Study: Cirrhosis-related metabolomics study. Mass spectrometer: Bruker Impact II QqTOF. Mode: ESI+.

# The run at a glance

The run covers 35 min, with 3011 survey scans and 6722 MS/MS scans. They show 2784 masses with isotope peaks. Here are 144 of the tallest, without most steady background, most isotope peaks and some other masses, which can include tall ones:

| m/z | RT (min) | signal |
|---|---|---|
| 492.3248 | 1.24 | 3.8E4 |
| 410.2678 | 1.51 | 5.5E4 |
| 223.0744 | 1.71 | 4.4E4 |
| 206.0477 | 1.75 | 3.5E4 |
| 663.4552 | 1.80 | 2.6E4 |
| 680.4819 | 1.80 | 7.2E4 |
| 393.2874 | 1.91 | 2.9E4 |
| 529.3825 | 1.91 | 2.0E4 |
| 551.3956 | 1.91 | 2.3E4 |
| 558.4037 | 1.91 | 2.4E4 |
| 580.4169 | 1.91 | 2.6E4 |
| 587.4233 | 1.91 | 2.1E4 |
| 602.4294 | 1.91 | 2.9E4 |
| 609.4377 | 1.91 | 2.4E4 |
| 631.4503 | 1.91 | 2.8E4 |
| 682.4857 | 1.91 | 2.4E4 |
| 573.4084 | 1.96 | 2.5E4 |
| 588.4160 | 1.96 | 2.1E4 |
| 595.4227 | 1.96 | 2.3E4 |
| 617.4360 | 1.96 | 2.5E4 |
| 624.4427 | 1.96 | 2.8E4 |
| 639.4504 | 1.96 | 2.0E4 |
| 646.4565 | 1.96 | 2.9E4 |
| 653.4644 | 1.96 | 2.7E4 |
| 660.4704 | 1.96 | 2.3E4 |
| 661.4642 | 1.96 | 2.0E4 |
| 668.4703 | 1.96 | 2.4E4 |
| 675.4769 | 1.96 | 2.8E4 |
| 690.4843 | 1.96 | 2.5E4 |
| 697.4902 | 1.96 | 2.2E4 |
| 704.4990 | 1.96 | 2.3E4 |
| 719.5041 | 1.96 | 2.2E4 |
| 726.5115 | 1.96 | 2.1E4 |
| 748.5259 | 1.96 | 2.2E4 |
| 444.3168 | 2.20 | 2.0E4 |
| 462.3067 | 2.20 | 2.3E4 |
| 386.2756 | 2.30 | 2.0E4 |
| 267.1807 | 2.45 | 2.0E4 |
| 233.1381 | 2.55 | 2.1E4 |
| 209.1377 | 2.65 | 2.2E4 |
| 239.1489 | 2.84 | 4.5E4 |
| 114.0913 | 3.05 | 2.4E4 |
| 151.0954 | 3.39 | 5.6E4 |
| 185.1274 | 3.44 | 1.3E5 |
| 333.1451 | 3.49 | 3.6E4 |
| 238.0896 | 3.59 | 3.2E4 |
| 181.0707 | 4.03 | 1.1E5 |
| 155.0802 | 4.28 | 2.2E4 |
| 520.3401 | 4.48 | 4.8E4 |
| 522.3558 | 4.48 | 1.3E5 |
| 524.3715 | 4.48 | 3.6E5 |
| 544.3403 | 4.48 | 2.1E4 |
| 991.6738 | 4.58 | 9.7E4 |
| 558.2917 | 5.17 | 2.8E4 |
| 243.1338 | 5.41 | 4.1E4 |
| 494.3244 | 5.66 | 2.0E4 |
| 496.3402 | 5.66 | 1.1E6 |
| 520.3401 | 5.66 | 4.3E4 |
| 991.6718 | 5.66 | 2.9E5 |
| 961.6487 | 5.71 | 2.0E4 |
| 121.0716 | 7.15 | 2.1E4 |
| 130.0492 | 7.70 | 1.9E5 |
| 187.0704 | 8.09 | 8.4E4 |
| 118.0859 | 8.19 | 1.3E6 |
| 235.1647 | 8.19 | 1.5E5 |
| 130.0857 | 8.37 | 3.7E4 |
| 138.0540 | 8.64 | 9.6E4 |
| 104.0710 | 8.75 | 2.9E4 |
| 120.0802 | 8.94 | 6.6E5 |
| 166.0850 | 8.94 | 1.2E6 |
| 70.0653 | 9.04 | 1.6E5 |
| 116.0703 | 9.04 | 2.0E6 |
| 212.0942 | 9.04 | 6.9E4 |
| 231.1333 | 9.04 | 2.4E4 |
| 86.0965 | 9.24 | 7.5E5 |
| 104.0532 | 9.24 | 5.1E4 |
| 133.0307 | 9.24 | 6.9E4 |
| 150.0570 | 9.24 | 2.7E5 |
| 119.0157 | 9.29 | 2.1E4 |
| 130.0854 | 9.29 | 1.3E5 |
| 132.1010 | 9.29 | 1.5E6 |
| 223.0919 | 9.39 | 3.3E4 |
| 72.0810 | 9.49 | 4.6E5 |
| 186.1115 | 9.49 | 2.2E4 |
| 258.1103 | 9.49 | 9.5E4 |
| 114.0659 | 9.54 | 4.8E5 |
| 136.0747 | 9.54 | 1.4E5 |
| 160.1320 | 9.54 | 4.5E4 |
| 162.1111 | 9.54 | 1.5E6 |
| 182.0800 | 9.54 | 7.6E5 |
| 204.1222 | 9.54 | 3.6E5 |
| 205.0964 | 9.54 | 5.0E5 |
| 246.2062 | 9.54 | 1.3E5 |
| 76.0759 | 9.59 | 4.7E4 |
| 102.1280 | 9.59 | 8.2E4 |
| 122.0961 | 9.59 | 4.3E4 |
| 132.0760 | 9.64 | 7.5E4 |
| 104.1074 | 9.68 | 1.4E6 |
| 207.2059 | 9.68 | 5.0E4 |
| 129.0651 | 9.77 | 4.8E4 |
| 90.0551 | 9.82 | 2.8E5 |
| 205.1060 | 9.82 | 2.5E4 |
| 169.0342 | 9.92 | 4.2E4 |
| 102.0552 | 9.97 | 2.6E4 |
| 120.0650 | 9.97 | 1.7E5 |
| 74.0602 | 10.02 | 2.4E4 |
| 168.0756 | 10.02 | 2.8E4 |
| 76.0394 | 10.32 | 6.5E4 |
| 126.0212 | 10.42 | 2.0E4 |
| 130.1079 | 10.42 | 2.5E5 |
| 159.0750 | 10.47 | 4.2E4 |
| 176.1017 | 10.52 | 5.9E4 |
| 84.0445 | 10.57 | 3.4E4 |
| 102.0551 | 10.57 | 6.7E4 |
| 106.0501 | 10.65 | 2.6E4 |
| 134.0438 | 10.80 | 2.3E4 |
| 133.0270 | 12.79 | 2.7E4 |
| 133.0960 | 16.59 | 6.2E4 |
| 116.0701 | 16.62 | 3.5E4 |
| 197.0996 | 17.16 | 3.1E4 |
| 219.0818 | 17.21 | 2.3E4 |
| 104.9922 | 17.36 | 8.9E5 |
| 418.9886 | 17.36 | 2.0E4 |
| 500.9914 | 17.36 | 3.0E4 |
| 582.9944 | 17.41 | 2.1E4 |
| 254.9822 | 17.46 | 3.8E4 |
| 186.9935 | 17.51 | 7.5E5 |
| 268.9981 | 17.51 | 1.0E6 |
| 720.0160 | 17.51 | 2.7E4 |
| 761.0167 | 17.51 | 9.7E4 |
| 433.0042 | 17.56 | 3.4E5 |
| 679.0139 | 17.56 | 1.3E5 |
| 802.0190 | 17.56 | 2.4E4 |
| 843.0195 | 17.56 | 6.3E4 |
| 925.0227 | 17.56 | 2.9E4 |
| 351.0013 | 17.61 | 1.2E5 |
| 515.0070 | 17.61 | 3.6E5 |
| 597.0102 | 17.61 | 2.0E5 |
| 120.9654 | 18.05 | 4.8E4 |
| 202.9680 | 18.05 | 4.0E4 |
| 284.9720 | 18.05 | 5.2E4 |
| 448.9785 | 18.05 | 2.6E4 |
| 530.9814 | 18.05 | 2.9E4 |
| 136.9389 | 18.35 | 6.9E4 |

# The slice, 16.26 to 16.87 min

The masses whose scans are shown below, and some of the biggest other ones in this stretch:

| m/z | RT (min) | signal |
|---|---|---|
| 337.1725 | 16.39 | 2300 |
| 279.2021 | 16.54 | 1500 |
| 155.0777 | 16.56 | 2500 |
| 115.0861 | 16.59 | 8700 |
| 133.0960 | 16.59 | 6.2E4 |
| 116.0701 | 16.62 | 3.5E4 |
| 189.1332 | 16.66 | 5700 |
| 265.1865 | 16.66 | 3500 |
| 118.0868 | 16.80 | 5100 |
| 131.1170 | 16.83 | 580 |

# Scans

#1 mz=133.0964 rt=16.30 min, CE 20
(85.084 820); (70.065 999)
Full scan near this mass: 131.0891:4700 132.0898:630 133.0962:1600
Composition C5H13N2O2+; not identified further. This scan alone may not settle the call. Estimated probability 0.96.
Peak assignments:
  70.065 C4H8N+ (CH5NO2 lost)
Possible structures (probability):
  Proline, O=C(O)C1CCCN1 as [M+NH4]+ 7%
  Ornithine, NCCCC(N)C(=O)O as [M+H]+ 6%
  other 87%

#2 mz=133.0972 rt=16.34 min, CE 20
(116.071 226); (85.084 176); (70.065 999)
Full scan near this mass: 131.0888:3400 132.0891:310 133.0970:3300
[M+H]+ of C5H12N2O2; best candidate, uncertain: Ornithine, NCCCC(N)C(=O)O. Estimated probability 0.66. Likely class: Carboxylic acids and derivatives.
Peak assignments:
  70.065 C4H8N+ (CH5NO2 lost)
  116.071 C5H10NO2+ (NH3 lost)
Possible structures for C5H12N2O2 [M+H]+ (probability):
  Ornithine, NCCCC(N)C(=O)O 66%
  other 34%

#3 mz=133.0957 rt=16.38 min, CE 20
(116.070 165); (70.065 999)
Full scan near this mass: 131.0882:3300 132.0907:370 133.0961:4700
[M+H]+ of C5H12N2O2; best candidate, uncertain: Ornithine, NCCCC(N)C(=O)O. Estimated probability 0.67. Likely class: Carboxylic acids and derivatives.
Peak assignments:
  70.065 C4H8N+ (CH5NO2 lost)
  116.070 C5H10NO2+ (NH3 lost)
Possible structures for C5H12N2O2 [M+H]+ (probability):
  Ornithine, NCCCC(N)C(=O)O 67%
  other 33%

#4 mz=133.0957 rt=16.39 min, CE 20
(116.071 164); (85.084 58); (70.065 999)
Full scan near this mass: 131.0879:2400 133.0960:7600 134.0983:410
[M+H]+ of C5H12N2O2; best candidate, uncertain: Ornithine, NCCCC(N)C(=O)O. Estimated probability 0.67. Likely class: Carboxylic acids and derivatives.
Peak assignments:
  70.065 C4H8N+ (CH5NO2 lost)
  116.071 C5H10NO2+ (NH3 lost)
Possible structures for C5H12N2O2 [M+H]+ (probability):
  Ornithine, NCCCC(N)C(=O)O 67%
  other 33%

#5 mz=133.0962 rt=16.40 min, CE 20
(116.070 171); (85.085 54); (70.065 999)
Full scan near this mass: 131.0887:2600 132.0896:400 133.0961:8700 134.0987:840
[M+H]+ of C5H12N2O2; best candidate, uncertain: Ornithine, NCCCC(N)C(=O)O. Estimated probability 0.67. Likely class: Carboxylic acids and derivatives.
Peak assignments:
  70.065 C4H8N+ (CH5NO2 lost)
  116.070 C5H10NO2+ (NH3 lost)
Possible structures for C5H12N2O2 [M+H]+ (probability):
  Ornithine, NCCCC(N)C(=O)O 67%
  other 33%

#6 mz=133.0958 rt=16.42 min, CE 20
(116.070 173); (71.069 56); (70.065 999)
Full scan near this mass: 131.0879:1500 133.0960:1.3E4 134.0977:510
[M+H]+ of C5H12N2O2; best candidate, uncertain: Ornithine, NCCCC(N)C(=O)O. Estimated probability 0.62. Likely class: Carboxylic acids and derivatives. This scan alone may not settle the call.
Peak assignments:
  70.065 C4H8N+ (CH5NO2 lost)
  116.070 C5H10NO2+ (NH3 lost)
Possible structures for C5H12N2O2 [M+H]+ (probability):
  Ornithine, NCCCC(N)C(=O)O 62%
  other 38%

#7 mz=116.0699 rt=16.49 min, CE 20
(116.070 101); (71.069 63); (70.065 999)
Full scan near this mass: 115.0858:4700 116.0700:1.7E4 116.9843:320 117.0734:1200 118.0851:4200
Comes out with scan 2, whose fragments include this mass, so it may be a piece broken off in the ion source. Going by this scan only: [M+H]+ of C5H9NO2; best candidate, uncertain: Proline, O=C(O)C1CCCN1. Estimated probability 0.62. Likely class: Carboxylic acids and derivatives.
Peak assignments:
  70.065 C4H8N+ (CH2O2 lost)
  116.070 precursor
Possible structures for C5H9NO2 [M+H]+ (probability):
  Proline, O=C(O)C1CCCN1 62%
  other 38%

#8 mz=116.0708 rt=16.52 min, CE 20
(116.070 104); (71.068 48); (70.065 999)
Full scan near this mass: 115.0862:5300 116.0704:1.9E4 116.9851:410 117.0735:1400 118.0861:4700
Appears at about the same time as scan 2, which has this ion among its fragments, so it may be a piece formed before the scan. From this scan alone: [M+H]+ of C5H9NO2; best candidate, uncertain: Proline, O=C(O)C1CCCN1. Estimated probability 0.62. Likely class: Carboxylic acids and derivatives.
Peak assignments:
  70.065 C4H8N+ (CH2O2 lost)
  116.070 precursor
Possible structures for C5H9NO2 [M+H]+ (probability):
  Proline, O=C(O)C1CCCN1 62%
  other 38%

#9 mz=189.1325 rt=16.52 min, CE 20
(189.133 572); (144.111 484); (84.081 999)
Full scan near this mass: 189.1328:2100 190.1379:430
Composition C7H17N4O2+; not identified further. Estimated probability 0.95. Likely class: Carboxylic acids and derivatives.
Peak assignments:
  84.081 C5H10N+ (C2H7N3O2 lost)
  144.111 C6H14N3O+ (CH3NO lost)
  189.133 precursor

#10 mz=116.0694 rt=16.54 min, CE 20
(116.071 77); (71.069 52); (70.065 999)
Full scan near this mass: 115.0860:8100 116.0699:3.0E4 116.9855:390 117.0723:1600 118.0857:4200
This mass peaks at the same time as that of scan 2, whose fragments include this mass, so it may be a piece formed before the scan. From this scan alone: [M+H]+ of C5H9NO2; best candidate, uncertain: Proline, O=C(O)C1CCCN1. Estimated probability 0.62. Likely class: Carboxylic acids and derivatives.
Peak assignments:
  70.065 C4H8N+ (CH2O2 lost)
  116.071 precursor
Possible structures for C5H9NO2 [M+H]+ (probability):
  Proline, O=C(O)C1CCCN1 62%
  other 38%

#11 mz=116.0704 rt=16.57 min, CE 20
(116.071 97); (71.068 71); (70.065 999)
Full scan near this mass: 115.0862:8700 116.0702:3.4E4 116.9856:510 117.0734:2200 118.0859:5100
This mass peaks at the same time as that of scan 2, whose fragments include this mass, so it may be a piece broken off in the ion source. Going by this scan only: [M+H]+ of C5H9NO2; best candidate, uncertain: Proline, O=C(O)C1CCCN1. Estimated probability 0.62. Likely class: Carboxylic acids and derivatives.
Peak assignments:
  70.065 C4H8N+ (CH2O2 lost)
  116.071 precursor
Possible structures for C5H9NO2 [M+H]+ (probability):
  Proline, O=C(O)C1CCCN1 62%
  other 38%

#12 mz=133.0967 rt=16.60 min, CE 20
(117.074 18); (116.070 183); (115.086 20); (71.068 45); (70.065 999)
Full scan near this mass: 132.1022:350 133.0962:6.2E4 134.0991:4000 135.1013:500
[M+NH4]+ of C5H9NO2, probably Proline, O=C(O)C1CCCN1. Estimated probability 0.76. Likely class: Carboxylic acids and derivatives. This ion alone may not settle the call.
Peak assignments:
  70.065 C4H8N+ pyrrolinium (proline/pyrrolidine immonium)
  116.070 C5H10NO2+ (NH3 lost)

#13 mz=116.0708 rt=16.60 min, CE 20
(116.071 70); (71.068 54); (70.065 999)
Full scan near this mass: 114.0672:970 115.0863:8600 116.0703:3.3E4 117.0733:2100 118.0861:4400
Appears at about the same time as scan 12, and the two masses fit one molecule, C5H9NO2, as [M+NH4]+ there and [M+H]+ here. [M+H]+ of C5H9NO2; best candidate, uncertain: Proline, O=C(O)C1CCCN1. Estimated probability 0.62. Likely class: Carboxylic acids and derivatives.
Peak assignments:
  70.065 C4H8N+ (CH2O2 lost)
  116.071 precursor
Possible structures for C5H9NO2 [M+H]+ (probability):
  Proline, O=C(O)C1CCCN1 62%
  other 38%

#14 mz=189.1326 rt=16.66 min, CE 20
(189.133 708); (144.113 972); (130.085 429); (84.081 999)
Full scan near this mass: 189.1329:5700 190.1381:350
Composition C7H17N4O2+; not identified further. Estimated probability 1.00. Likely class: Carboxylic acids and derivatives.
Peak assignments:
  84.081 C5H10N+ (C2H7N3O2 lost)
  130.085 C6H12NO2+ (CH5N3 lost)
  144.113 C6H14N3O+ (CH3NO lost)
  189.133 precursor

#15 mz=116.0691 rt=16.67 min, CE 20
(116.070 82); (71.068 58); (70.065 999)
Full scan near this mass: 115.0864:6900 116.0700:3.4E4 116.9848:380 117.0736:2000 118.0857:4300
Appears at about the same time as scan 12, and the two masses fit one molecule, C5H9NO2, as [M+NH4]+ there and [M+H]+ here. So this ion is probably C5H10NO2+.
Peak assignments:
  70.065 C4H8N+ (CH2O2 lost)
  116.070 precursor

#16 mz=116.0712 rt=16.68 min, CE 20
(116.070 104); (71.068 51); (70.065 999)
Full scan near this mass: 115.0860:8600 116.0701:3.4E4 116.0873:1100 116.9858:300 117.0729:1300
Appears at about the same time as scan 12, and together they fit one molecule, C5H9NO2, as [M+NH4]+ there and [M+H]+ here. That would make the ion C5H10NO2+.
Peak assignments:
  70.065 C4H8N+ (CH2O2 lost)
  116.070 precursor

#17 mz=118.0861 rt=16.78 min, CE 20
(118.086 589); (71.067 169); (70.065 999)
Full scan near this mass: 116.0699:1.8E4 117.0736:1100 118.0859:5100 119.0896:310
Composition C5H12NO2+; not identified further. This scan alone may not settle the call. Estimated probability 0.94.
Peak assignments:
  70.065 C4H8N+ (CH4O2 lost)
  118.086 precursor

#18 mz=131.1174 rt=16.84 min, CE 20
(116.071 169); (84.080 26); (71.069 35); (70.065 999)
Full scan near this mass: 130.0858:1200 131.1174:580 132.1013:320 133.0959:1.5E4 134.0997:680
Ion C6H15N2O+, likely [M+H]+ of C6H14N2O; structure open. Estimated probability 0.75.
Peak assignments:
  70.065 C4H8N+ (C2H7NO lost)

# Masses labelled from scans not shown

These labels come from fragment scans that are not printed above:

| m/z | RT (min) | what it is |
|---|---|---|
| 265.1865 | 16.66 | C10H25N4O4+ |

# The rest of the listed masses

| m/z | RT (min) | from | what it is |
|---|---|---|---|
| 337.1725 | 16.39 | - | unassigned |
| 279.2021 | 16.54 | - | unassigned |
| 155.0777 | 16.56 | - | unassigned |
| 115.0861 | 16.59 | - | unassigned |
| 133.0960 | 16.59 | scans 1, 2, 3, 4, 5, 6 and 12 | likely Proline, C5H9NO2 [M+NH4]+ |
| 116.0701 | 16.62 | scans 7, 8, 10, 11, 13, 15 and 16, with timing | probably [M+H]+ of the molecule that gives 133.0960 (likely Proline) |
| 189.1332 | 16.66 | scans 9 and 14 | C7H17N4O2+ |
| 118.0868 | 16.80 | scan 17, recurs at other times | probably C5H12NO2+ (perhaps background, or a peak's tail) |
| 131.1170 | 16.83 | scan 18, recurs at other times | probably C6H14N2O [M+H]+ (perhaps background, or a peak's tail) |

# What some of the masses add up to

- At 16.59 min, 2 masses probably come from one molecule, likely Proline (C5H9NO2): 133.0960 [M+NH4]+ and 116.0701 [M+H]+.